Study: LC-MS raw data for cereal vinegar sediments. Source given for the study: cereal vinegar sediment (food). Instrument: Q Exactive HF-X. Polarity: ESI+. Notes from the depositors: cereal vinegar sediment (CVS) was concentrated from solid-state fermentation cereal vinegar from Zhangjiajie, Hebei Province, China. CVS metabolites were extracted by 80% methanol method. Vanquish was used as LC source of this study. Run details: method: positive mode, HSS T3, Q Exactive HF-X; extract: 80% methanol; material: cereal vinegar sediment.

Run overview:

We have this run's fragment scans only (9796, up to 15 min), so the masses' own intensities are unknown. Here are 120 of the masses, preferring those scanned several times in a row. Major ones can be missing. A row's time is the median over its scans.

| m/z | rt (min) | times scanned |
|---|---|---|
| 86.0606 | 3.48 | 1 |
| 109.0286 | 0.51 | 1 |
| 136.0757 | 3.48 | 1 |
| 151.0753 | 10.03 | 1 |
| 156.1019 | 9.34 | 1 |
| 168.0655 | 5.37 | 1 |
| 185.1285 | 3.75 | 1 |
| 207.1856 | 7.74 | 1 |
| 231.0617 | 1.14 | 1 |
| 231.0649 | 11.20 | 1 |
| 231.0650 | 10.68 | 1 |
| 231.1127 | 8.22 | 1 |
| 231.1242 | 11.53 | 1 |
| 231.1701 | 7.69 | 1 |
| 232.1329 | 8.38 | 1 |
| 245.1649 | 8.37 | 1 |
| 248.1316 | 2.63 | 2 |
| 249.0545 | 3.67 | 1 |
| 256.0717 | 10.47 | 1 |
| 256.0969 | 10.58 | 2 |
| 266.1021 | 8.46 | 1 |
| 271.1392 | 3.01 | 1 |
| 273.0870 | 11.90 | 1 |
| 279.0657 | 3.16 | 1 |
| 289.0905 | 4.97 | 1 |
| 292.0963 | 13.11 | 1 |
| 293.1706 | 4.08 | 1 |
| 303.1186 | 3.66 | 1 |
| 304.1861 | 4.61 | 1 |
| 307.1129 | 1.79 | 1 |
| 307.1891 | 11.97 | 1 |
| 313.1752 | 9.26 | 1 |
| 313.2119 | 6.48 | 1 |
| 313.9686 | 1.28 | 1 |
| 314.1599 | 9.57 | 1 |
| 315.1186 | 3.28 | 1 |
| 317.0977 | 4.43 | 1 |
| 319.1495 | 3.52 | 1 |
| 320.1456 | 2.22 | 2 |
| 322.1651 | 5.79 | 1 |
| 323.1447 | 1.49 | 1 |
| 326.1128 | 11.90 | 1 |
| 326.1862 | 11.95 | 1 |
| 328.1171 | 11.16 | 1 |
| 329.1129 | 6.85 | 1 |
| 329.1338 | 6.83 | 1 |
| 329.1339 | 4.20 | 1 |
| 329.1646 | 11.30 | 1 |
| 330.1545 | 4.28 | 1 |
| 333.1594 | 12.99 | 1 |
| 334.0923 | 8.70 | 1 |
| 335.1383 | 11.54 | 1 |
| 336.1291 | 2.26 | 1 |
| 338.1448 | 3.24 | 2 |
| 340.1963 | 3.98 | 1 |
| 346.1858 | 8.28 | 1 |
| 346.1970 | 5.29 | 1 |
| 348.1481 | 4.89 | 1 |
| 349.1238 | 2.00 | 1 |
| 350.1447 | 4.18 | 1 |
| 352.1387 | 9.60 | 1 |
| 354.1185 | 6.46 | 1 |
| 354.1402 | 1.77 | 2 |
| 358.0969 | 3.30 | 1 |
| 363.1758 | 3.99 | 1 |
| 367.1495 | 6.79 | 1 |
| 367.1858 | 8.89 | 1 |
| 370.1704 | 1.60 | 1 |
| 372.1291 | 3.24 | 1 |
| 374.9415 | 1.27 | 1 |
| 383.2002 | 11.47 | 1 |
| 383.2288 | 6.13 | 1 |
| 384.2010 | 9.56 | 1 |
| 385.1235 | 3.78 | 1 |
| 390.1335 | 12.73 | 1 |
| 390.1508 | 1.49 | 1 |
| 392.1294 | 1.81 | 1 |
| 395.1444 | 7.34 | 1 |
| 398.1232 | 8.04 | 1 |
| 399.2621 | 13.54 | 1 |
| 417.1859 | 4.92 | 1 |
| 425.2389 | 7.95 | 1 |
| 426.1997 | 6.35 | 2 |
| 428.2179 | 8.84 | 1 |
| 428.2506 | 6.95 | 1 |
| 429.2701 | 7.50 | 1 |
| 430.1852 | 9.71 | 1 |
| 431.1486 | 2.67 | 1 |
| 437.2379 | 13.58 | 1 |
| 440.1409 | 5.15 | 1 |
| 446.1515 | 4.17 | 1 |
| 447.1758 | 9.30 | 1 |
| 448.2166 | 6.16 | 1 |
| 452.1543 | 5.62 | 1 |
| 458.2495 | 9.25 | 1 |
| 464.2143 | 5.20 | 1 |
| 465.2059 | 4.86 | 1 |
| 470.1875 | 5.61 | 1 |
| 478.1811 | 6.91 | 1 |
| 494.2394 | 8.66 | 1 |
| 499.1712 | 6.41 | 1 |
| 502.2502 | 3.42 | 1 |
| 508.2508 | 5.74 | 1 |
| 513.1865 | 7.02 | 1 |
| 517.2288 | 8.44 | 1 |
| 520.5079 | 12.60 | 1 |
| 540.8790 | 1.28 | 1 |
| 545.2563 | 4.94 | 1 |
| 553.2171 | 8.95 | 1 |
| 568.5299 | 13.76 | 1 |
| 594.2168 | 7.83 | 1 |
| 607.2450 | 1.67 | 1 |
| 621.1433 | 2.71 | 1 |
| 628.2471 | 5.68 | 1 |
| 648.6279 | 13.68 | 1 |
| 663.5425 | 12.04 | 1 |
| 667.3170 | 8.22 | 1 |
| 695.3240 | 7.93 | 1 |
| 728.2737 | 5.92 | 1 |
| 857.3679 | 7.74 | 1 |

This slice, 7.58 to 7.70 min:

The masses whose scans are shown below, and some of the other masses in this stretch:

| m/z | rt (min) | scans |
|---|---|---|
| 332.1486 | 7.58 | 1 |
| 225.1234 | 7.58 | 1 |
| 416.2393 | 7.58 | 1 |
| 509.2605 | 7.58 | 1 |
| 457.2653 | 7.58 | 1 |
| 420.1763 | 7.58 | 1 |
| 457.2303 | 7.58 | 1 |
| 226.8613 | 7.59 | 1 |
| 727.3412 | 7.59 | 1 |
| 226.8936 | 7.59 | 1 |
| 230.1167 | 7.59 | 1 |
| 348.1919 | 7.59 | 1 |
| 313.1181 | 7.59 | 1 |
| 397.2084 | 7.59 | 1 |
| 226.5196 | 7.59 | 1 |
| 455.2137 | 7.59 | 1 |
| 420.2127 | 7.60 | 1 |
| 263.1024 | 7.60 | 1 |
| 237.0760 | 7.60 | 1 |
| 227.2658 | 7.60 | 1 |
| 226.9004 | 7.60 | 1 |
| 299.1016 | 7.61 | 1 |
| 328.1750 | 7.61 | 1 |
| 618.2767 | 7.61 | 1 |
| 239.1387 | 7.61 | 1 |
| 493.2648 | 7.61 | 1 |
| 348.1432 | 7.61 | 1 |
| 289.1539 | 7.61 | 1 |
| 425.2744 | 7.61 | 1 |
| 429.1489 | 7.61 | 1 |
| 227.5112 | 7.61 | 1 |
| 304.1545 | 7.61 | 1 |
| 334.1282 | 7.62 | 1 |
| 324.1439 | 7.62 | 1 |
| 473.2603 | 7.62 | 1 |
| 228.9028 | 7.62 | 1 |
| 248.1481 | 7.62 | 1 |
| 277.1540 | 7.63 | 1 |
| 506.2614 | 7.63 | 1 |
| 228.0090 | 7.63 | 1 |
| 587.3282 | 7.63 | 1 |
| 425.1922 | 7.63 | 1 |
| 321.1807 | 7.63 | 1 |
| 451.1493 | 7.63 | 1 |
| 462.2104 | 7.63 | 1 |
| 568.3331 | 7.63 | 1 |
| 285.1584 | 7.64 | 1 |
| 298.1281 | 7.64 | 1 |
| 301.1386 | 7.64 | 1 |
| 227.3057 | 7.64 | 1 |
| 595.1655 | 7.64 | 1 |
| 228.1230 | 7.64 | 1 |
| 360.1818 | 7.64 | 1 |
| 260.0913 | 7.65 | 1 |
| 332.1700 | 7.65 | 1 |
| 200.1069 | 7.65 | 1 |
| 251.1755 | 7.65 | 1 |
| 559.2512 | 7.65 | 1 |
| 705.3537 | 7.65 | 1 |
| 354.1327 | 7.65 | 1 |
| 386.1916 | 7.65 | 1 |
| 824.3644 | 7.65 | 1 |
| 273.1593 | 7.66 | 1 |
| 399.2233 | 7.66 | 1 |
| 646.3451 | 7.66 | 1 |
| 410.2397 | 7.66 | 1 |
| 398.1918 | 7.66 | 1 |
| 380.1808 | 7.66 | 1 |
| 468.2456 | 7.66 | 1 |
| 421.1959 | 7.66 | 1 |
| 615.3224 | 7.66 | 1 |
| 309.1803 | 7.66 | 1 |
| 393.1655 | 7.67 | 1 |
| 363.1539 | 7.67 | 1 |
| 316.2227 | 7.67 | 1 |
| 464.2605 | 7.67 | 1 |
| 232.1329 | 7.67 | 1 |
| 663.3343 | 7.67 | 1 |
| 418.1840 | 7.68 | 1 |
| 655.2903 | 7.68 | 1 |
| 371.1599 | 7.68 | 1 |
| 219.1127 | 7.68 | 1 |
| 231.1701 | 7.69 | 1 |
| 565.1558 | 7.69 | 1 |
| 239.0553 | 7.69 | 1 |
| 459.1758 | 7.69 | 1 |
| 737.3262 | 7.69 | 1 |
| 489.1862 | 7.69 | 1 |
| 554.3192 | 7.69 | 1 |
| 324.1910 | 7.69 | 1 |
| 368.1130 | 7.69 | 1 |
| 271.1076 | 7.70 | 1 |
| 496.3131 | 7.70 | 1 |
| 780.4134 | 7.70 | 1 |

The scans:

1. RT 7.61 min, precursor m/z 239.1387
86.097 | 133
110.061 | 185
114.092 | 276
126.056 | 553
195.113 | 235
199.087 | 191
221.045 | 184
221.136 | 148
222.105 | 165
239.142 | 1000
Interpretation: Tentative formulas, best first: C12H19N2O3+, score 0.81. Top candidate: [M+H]+ of C12H18N2O3. Assuming C12H19N2O3+: fragment formulas: 195.113 C10H15N2O2+, 126.056 C6H8NO2+, 114.092 C6H12NO+, 110.061 C6H8NO+, 86.097 C5H12N+.

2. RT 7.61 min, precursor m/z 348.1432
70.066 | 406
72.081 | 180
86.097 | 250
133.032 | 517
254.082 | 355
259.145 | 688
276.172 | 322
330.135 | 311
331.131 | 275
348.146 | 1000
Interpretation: Precursor loses H2O to 330.135. Small ions: 86.097 C5H12N+, 72.081 C4H10N+, 70.066 C4H8N+. Possible markers: 86.097 (leucine or isoleucine immonium), 70.066 (proline immonium).

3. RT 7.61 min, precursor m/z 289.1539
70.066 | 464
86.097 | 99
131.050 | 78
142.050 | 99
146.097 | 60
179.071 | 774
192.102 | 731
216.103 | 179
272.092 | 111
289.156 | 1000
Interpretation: Level 4: C16H20N2O3 | [M+H]+.
Annotated peaks: 70.066 C4H8N+; 86.097 C5H12N+; 131.050 C9H7O+ (loss of C7H14N2O2); 142.050 C6H8NO3+ (loss of C10H13N); 146.097 C10H12N+ (loss of C6H9NO3); 179.071 C10H11O3+ (loss of C6H10N2); 192.102 C11H14NO2+ (loss of C5H7NO); 216.103 C13H14NO2+ (loss of C3H7NO); 289.156 C16H21N2O3+ (precursor)

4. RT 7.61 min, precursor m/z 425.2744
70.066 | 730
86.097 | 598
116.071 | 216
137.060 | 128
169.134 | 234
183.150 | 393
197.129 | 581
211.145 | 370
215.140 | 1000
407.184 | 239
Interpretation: Likely formula C21H36N4O5 ([M+H]+, ion C21H37N4O5+).
Annotated peaks: 70.066 C4H8N+; 86.097 C5H12N+; 116.071 C5H10NO2+; 137.060 C8H9O2+; 169.134 C9H17N2O+; 183.150 C10H19N2O+; 197.129 C10H17N2O2+; 211.145 C11H19N2O2+; 215.140 C10H19N2O3+

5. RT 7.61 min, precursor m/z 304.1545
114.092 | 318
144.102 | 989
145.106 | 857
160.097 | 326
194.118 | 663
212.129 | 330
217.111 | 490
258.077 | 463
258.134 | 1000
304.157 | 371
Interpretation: Small ions: 160.097 C7H14NO3+, 144.102 C7H14NO2+, 114.092 C6H12NO+.

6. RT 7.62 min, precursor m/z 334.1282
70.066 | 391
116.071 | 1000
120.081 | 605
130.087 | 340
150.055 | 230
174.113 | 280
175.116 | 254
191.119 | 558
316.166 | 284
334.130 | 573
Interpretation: Likely formula C17H19NO6 ([M+H]+, ion C17H20NO6+).
Annotated peaks: 70.066 C4H8N+; 116.071 C5H10NO2+; 120.081 C8H10N+; 130.087 C6H12NO2+; 150.055 C8H8NO2+ (loss of C9H12O4); 334.130 C17H20NO6+ (precursor)

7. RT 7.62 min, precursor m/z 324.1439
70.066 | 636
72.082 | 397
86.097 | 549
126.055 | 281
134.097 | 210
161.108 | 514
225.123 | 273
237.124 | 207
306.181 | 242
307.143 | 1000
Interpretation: The ion is C16H22NO6+.
Annotated peaks: 70.066 C4H8N+; 72.082 C4H10N+; 86.097 C5H12N+; 126.055 C6H8NO2+ (loss of C10H14O4); 134.097 C9H12N+ (loss of C7H10O6); 307.143 C16H21NO5+•

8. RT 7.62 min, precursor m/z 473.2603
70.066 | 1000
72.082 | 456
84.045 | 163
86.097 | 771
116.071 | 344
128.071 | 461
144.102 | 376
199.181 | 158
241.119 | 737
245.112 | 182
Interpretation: Likely formula C21H36N4O8 ([M+H]+, ion C21H37N4O8+).
Annotated peaks: 70.066 C4H8N+; 72.082 C4H10N+; 84.045 C4H6NO+; 86.097 C5H12N+; 116.071 C5H10NO2+; 128.071 C6H10NO2+; 144.102 C7H14NO2+; 199.181 C11H23N2O+; 241.119 C11H17N2O4+

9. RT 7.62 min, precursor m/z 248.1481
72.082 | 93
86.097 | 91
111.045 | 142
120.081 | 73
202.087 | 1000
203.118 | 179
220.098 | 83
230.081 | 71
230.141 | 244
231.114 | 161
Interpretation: Tentative composition C11H22NO5+. May be an in-source fragment.

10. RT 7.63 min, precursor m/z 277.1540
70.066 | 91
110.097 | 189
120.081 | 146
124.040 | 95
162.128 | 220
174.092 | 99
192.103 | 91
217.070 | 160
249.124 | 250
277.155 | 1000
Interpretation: Tentatively Cyclo(Tyr-Leu), CC(C)CC1NC(=O)C(Cc2ccc(O)cc2)NC1=O or a related isomer (C15H20N2O3, [M+H]+). A better scan would help confirm this.
Annotated peaks: 70.066 C4H8N+; 110.097 C7H12N+ (loss of C8H9NO3); 120.081 C8H10N+ (loss of C7H11NO3); 124.040 C6H6NO2+ (loss of C9H15NO); 162.128 C11H16N+ (loss of C4H5NO3); 174.092 C11H12NO+ (loss of C4H9NO2); 192.103 C11H14NO2+ (loss of C4H7NO); 249.124 C13H17N2O3+ (loss of C2H4); 277.155 C15H21N2O3+ (precursor)

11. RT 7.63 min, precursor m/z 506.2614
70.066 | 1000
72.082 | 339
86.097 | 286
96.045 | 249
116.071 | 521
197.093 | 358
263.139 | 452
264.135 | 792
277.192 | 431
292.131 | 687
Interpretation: Small ions: 116.071 C5H10NO2+, 96.045 C5H6NO+, 86.097 C5H12N+, 72.082 C4H10N+, 70.066 C4H8N+. Possible markers: 86.097 (leucine or isoleucine immonium), 70.066 (proline immonium).

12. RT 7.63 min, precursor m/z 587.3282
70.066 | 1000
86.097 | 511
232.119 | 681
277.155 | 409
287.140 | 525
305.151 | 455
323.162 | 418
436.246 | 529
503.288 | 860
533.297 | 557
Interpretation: Small ions: 86.097 C5H12N+, 70.066 C4H8N+. Possible markers: 86.097 (leucine or isoleucine immonium), 70.066 (proline immonium).

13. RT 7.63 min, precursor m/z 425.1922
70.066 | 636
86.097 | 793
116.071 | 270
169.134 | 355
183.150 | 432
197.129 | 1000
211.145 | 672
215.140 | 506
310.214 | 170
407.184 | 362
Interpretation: Tentative composition C20H29N2O8+. This ion alone may not settle the call.
Annotated peaks: 70.066 C4H8N+; 86.097 C5H12N+; 116.071 C5H10NO2+; 169.134 C9H17N2O+; 183.150 C10H19N2O+; 197.129 C10H17N2O2+; 211.145 C11H19N2O2+; 215.140 C10H19N2O3+; 407.184 C20H27N2O7+ (loss of H2O)

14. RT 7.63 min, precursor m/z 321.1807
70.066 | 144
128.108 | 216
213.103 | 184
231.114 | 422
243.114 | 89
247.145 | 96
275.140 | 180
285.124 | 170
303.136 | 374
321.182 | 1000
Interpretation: Likely metal adduct ion.

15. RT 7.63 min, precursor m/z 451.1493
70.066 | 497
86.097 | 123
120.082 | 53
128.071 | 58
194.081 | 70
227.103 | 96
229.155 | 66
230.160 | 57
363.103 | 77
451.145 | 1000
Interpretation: Small ions: 128.071 C6H10NO2+, 120.082 C8H10N+, 86.097 C5H12N+, 70.066 C4H8N+. Possible markers: 86.097 (leucine or isoleucine immonium), 70.066 (proline immonium).

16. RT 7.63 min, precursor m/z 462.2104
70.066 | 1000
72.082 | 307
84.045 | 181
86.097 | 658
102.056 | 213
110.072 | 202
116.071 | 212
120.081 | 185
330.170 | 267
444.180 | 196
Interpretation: Precursor loses C5H8O4 to 330.170. Small ions: 120.081 C8H10N+, 116.071 C5H10NO2+, 110.072 C5H8N3+, 102.056 C4H8NO2+, 86.097 C5H12N+, 84.045 C4H6NO+, 72.082 C4H10N+, 70.066 C4H8N+. Possible markers: 120.081 (phenylalanine immonium), 110.072 (histidine immonium), 86.097 (leucine or isoleucine immonium).

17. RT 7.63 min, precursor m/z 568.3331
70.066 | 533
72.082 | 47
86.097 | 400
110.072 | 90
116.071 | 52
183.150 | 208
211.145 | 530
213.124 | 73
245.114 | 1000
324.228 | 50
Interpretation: Likely formula C27H45N5O8 ([M+H]+, ion C27H46N5O8+).
Annotated peaks: 70.066 C4H8N+; 72.082 C4H10N+; 86.097 C5H12N+; 110.072 C5H8N3+; 116.071 C5H10NO2+; 183.150 C10H19N2O+; 211.145 C11H19N2O2+; 213.124 C10H17N2O3+; 245.114 C10H17N2O5+

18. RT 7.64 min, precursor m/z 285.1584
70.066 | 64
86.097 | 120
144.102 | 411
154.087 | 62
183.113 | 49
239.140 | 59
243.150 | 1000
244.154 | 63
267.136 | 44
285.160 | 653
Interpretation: Likely formula C17H20N2O2 ([M+H]+, ion C17H21N2O2+).
Annotated peaks: 70.066 C4H8N+; 86.097 C5H12N+ (loss of C12H9NO2); 144.102 C7H14NO2+ (loss of C10H7N); 154.087 C8H12NO2+ (loss of C9H9N); 183.113 C9H15N2O2+ (loss of C8H6); 243.150 C15H19N2O+ (loss of C2H2O); 285.160 C17H21N2O2+ (precursor)

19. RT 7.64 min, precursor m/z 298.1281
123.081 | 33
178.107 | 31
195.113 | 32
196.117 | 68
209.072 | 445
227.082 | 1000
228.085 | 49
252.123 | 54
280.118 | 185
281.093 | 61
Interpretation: Tentative composition C14H20NO6+. A better scan would help confirm this. Some main peaks are unassigned, so the spectrum may be mixed.

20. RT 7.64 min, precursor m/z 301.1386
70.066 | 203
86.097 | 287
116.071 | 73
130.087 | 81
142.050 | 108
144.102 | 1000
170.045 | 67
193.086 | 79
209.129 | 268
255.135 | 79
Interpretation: Tentative composition C13H21N2O6+. This ion alone may not settle the call.
Annotated peaks: 70.066 C4H8N+; 86.097 C5H12N+; 116.071 C5H10NO2+ (loss of C8H11NO4); 130.087 C6H12NO2+ (loss of C7H9NO4); 142.050 C6H8NO3+ (loss of C7H13NO3); 144.102 C7H14NO2+ (loss of C6H7NO4); 170.045 C7H8NO4+ (loss of C6H13NO2); 193.086 C11H13O3+ (loss of C2H8N2O3); 209.129 C11H17N2O2+ (loss of C2H4O4); 255.135 C12H19N2O4+ (loss of CH2O2)

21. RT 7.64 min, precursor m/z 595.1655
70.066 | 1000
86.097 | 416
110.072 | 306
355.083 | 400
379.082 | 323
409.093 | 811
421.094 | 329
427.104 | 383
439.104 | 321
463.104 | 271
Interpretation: Small ions: 110.072 C5H8N3+, 86.097 C5H12N+, 70.066 C4H8N+. Possible markers: 110.072 (histidine immonium), 86.097 (leucine or isoleucine immonium), 70.066 (proline immonium).

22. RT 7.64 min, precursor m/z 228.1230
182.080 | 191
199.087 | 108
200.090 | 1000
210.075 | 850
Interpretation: Tentative composition C11H18NO4+. This ion alone may not settle the call.

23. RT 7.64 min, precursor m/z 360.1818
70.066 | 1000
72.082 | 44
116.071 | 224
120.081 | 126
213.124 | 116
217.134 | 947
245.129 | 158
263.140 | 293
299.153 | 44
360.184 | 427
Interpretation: Small ions: 120.081 C8H10N+, 116.071 C5H10NO2+, 70.066 C4H8N+. Possible markers: 70.066 (proline immonium).

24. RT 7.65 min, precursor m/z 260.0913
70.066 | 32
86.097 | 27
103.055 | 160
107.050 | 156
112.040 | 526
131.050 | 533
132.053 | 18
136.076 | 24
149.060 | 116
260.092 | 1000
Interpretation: The ion is C14H14NO4+.
Annotated peaks: 70.066 C4H8N+ (loss of C10H6O4); 103.055 C8H7+ (loss of C6H7NO4); 107.050 C7H7O+ (loss of C7H7NO3); 112.040 C5H6NO2+ (loss of C9H8O2); 131.050 C9H7O+ (loss of C5H7NO3); 136.076 C8H10NO+ (loss of C6H4O3); 149.060 C9H9O2+ (loss of C5H5NO2); 260.092 C14H14NO4+ (precursor)

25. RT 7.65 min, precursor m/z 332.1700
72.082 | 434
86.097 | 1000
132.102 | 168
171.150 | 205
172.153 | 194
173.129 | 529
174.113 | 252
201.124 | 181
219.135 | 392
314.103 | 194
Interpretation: Small ions: 173.129 C8H17N2O2+, 171.150 C9H19N2O+, 132.102 C6H14NO2+, 86.097 C5H12N+, 72.082 C4H10N+. Possible markers: 86.097 (leucine or isoleucine immonium).

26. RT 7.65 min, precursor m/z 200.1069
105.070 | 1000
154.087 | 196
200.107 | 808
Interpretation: The ion is C13H14NO+.
Annotated peaks: 105.070 C8H9+ (loss of C5H5NO); 200.107 C13H14NO+ (precursor)
Candidates for C13H14NO [M]+, with the chance of each: 1-(2-phenylethyl)pyridin-1-ium-3-ol, Oc1ccc[n+](CCc2ccccc2)c1, p=15%; 1-[(3-methylphenyl)methyl]pyridin-1-ium-3-ol, Cc1cccc(C[n+]2cccc(O)c2)c1, p=14%; 1-[(2-methylphenyl)methyl]pyridin-1-ium-3-ol, Cc1ccccc1C[n+]1cccc(O)c1, p=4%; something else, p=67%

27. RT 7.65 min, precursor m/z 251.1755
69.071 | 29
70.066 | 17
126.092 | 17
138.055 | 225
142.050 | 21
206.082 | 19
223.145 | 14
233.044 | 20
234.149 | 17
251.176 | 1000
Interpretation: Tentative composition C14H23N2O2+.
Annotated peaks: 69.071 C5H9+ (loss of C9H14N2O2); 70.066 C4H8N+ (loss of C10H15NO2); 126.092 C7H12NO+ (loss of C7H11NO); 138.055 C7H8NO2+ (loss of C7H15N); 223.145 C12H19N2O2+ (loss of C2H4); 234.149 C14H20NO2+ (loss of NH3); 251.176 C14H23N2O2+ (precursor)

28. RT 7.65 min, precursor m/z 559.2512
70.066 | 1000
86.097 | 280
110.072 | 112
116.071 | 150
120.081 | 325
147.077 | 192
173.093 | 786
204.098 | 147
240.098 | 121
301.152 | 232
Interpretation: Tentative formulas, best first: C26H35N6O8+, score 0.32. Small ions: 173.093 C7H13N2O3+, 147.077 C5H11N2O3+, 120.081 C8H10N+, 116.071 C5H10NO2+, 110.072 C5H8N3+, 86.097 C5H12N+, 70.066 C4H8N+. Possible markers: 120.081 (phenylalanine immonium), 86.097 (leucine or isoleucine immonium), 70.066 (proline immonium).

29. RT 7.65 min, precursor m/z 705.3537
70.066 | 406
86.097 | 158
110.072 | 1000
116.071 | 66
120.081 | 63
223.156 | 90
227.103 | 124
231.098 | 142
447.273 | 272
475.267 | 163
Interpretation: Small ions: 120.081 C8H10N+, 116.071 C5H10NO2+, 110.072 C5H8N3+, 86.097 C5H12N+, 70.066 C4H8N+. Possible markers: 110.072 (histidine immonium), 86.097 (leucine or isoleucine immonium), 70.066 (proline immonium).

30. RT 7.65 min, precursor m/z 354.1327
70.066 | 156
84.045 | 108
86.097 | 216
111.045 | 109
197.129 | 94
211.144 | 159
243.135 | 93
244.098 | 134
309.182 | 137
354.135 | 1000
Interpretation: Tentative composition C20H20NO5+. This ion alone may not settle the call.

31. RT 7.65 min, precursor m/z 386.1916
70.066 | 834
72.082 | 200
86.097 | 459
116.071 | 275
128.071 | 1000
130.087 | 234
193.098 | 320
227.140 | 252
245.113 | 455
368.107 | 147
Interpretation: Likely formula C17H27N3O7 ([M+H]+, ion C17H28N3O7+).
Annotated peaks: 70.066 C4H8N+; 72.082 C4H10N+; 86.097 C5H12N+; 116.071 C5H10NO2+; 128.071 C6H10NO2+; 130.087 C6H12NO2+; 193.098 C10H13N2O2+ (loss of C7H15NO5); 227.140 C11H19N2O3+ (loss of C6H9NO4)

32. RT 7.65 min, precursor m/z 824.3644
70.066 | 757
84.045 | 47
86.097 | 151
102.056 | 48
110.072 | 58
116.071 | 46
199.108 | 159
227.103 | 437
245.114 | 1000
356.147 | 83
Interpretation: Small ions: 110.072 C5H8N3+, 86.097 C5H12N+, 70.066 C4H8N+. Possible markers: 86.097 (leucine or isoleucine immonium), 70.066 (proline immonium).

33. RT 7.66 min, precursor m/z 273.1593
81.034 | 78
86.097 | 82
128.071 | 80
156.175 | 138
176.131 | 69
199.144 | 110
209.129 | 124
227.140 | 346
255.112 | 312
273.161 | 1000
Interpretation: The ion is C16H21N2O2+. This ion alone may not settle the call.

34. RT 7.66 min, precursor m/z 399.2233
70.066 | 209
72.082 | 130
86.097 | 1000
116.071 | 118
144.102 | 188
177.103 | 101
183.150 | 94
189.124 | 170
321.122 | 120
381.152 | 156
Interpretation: Likely formula C18H30N4O6 ([M+H]+, ion C18H31N4O6+).
Annotated peaks: 70.066 C4H8N+; 72.082 C4H10N+; 86.097 C5H12N+; 116.071 C5H10NO2+; 144.102 C7H14NO2+; 177.103 C10H13N2O+; 183.150 C10H19N2O+; 189.124 C8H17N2O3+

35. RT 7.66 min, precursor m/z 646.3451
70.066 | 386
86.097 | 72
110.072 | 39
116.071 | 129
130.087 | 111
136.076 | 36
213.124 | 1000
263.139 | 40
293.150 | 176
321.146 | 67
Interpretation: The ion is C32H48N5O9+.
Annotated peaks: 70.066 C4H8N+; 86.097 C5H12N+; 116.071 C5H10NO2+; 130.087 C6H12NO2+; 213.124 C10H17N2O3+; 263.139 C14H19N2O3+; 293.150 C15H21N2O4+; 321.146 C16H21N2O5+

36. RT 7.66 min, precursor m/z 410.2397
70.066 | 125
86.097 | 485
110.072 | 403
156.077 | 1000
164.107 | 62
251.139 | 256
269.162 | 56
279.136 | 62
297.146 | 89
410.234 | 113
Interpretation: Tentative formulas, best first: C19H32N5O5+, score 0.51. Top candidate: [M+H]+ of C19H31N5O5. Assuming C19H32N5O5+: fragment formulas: 297.146 C14H21N2O5+, 279.136 C14H19N2O4+, 269.162 C12H21N4O3+, 164.107 C10H14NO+, 156.077 C6H10N3O2+, 110.072 C5H8N3+, 86.097 C5H12N+, 70.066 C4H8N+.

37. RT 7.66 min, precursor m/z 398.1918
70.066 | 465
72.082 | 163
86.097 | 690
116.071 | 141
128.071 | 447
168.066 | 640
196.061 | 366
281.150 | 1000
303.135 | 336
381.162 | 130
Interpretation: Tentative formulas, best first: C18H28N3O7+, score 0.89. Top candidate: [M+H]+ of C18H27N3O7. Assuming C18H28N3O7+: fragment formulas: 303.135 C16H19N2O4+, 281.150 C14H21N2O4+, 196.061 C9H10NO4+, 168.066 C8H10NO3+, 128.071 C6H10NO2+, 116.071 C5H10NO2+, 86.097 C5H12N+, 72.082 C4H10N+, 70.066 C4H8N+.

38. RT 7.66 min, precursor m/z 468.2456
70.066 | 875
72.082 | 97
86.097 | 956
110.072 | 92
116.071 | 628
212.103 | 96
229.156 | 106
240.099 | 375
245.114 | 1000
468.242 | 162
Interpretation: Small ions: 116.071 C5H10NO2+, 110.072 C5H8N3+, 86.097 C5H12N+, 72.082 C4H10N+, 70.066 C4H8N+. Possible markers: 86.097 (leucine or isoleucine immonium), 70.066 (proline immonium).

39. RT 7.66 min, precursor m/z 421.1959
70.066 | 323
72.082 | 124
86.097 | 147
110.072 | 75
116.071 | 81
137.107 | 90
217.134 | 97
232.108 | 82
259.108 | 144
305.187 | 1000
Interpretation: Small ions: 137.107 C8H13N2+, 116.071 C5H10NO2+, 110.072 C5H8N3+, 86.097 C5H12N+, 72.082 C4H10N+, 70.066 C4H8N+. Possible markers: 70.066 (proline immonium).

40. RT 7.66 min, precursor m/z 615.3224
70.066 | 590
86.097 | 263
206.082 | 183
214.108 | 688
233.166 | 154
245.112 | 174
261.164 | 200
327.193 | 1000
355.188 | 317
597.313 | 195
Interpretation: Precursor loses H2O to 597.313. Small ions: 86.097 C5H12N+, 70.066 C4H8N+. Possible markers: 86.097 (leucine or isoleucine immonium), 70.066 (proline immonium).

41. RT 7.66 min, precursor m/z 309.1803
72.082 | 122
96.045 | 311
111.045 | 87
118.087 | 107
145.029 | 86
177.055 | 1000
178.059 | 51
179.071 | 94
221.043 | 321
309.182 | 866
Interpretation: The ion is C16H25N2O4+.
Annotated peaks: 72.082 C4H10N+; 96.045 C5H6NO+; 111.045 C6H7O2+ (loss of C10H18N2O2); 118.087 C5H12NO2+ (loss of C11H13NO2); 145.029 C9H5O2+; 177.055 C10H9O3+ (loss of C6H16N2O); 179.071 C10H11O3+ (loss of C6H14N2O); 309.182 C16H25N2O4+ (precursor)

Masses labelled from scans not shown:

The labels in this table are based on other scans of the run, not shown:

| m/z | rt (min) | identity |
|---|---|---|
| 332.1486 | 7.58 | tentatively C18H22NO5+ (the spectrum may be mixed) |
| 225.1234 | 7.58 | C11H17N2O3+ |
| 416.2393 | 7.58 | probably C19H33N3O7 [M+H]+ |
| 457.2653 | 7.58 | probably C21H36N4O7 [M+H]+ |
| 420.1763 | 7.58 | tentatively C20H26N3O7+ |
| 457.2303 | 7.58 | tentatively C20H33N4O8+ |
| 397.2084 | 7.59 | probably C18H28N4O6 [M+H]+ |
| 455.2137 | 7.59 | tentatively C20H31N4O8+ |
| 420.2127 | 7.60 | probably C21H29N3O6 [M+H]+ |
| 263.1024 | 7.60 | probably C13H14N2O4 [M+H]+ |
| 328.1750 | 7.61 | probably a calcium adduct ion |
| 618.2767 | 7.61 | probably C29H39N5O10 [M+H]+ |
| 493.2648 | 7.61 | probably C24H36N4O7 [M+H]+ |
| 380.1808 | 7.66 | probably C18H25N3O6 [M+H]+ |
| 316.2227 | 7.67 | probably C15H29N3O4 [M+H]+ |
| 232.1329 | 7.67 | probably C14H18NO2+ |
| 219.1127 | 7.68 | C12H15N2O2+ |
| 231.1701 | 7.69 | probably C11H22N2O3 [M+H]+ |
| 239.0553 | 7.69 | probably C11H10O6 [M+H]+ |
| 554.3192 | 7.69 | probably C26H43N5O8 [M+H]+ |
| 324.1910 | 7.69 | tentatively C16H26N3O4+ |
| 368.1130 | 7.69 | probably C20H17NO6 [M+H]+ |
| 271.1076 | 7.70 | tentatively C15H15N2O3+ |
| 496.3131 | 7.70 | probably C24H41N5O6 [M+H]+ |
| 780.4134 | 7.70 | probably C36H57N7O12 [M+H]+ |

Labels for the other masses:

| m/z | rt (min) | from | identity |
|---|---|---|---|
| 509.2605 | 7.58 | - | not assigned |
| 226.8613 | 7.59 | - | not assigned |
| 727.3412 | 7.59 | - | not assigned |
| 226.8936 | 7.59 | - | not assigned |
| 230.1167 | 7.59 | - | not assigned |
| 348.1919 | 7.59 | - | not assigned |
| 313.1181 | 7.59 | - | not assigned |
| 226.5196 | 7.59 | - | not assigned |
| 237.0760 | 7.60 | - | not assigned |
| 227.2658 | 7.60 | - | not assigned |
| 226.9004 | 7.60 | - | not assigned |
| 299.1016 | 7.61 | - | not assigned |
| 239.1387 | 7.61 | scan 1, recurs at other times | not assigned (perhaps background, or a peak's tail) |
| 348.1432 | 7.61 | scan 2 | not assigned |
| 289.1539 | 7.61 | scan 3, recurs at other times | probably C16H20N2O3 [M+H]+ (perhaps background, or a peak's tail) |
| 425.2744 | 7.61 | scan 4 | probably C21H36N4O5 [M+H]+ |
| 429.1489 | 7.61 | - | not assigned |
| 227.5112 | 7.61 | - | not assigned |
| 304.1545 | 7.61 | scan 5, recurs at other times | not assigned (perhaps background, or a peak's tail) |
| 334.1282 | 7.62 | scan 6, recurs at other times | probably C17H19NO6 [M+H]+ (perhaps background, or a peak's tail) |
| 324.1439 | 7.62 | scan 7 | C16H22NO6+ |
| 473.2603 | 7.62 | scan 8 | probably C21H36N4O8 [M+H]+ |
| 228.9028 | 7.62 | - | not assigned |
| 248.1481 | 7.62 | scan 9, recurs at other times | tentatively C11H22NO5+ (perhaps background, or a peak's tail) |
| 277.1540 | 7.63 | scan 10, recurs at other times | tentatively Cyclo(Tyr-Leu) or an isomer, C15H20N2O3 [M+H]+ (perhaps background, or a peak's tail) |
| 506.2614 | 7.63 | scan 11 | not assigned |
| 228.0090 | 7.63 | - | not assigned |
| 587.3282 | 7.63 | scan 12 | not assigned |
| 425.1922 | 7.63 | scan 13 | tentatively C20H29N2O8+ |
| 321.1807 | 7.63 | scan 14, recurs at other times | probably a metal adduct ion (perhaps background, or a peak's tail) |
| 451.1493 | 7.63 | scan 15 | not assigned |
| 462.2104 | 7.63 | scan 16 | not assigned |
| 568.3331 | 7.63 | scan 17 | probably C27H45N5O8 [M+H]+ |
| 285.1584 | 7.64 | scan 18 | probably C17H20N2O2 [M+H]+ |
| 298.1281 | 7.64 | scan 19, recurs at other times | tentatively C14H20NO6+ (the spectrum may be mixed) (perhaps background, or a peak's tail) |
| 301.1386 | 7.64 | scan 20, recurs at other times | tentatively C13H21N2O6+ (perhaps background, or a peak's tail) |
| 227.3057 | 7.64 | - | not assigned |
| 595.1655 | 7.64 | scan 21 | not assigned |
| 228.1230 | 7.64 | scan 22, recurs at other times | tentatively C11H18NO4+ (perhaps background, or a peak's tail) |
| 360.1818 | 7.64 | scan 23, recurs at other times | not assigned (perhaps background, or a peak's tail) |
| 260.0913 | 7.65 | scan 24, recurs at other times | C14H14NO4+ (perhaps background, or a peak's tail) |
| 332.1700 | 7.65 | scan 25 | not assigned |
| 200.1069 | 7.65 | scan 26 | C13H14NO+ |
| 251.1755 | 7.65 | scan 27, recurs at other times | tentatively C14H23N2O2+ (perhaps background, or a peak's tail) |
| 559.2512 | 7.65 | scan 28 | not assigned |
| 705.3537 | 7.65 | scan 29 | not assigned |
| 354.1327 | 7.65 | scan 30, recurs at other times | tentatively C20H20NO5+ (perhaps background, or a peak's tail) |
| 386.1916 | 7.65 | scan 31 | probably C17H27N3O7 [M+H]+ |
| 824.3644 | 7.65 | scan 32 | not assigned |
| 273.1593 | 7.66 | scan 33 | probably C16H21N2O2+ |
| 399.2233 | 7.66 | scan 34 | probably C18H30N4O6 [M+H]+ |
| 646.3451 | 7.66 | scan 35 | C32H48N5O9+ |
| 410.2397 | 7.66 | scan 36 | not assigned |
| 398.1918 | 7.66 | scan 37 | not assigned |
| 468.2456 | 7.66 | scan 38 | not assigned |
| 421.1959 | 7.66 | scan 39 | not assigned |
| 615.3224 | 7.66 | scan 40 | not assigned |
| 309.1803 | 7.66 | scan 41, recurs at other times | C16H25N2O4+ (perhaps background, or a peak's tail) |
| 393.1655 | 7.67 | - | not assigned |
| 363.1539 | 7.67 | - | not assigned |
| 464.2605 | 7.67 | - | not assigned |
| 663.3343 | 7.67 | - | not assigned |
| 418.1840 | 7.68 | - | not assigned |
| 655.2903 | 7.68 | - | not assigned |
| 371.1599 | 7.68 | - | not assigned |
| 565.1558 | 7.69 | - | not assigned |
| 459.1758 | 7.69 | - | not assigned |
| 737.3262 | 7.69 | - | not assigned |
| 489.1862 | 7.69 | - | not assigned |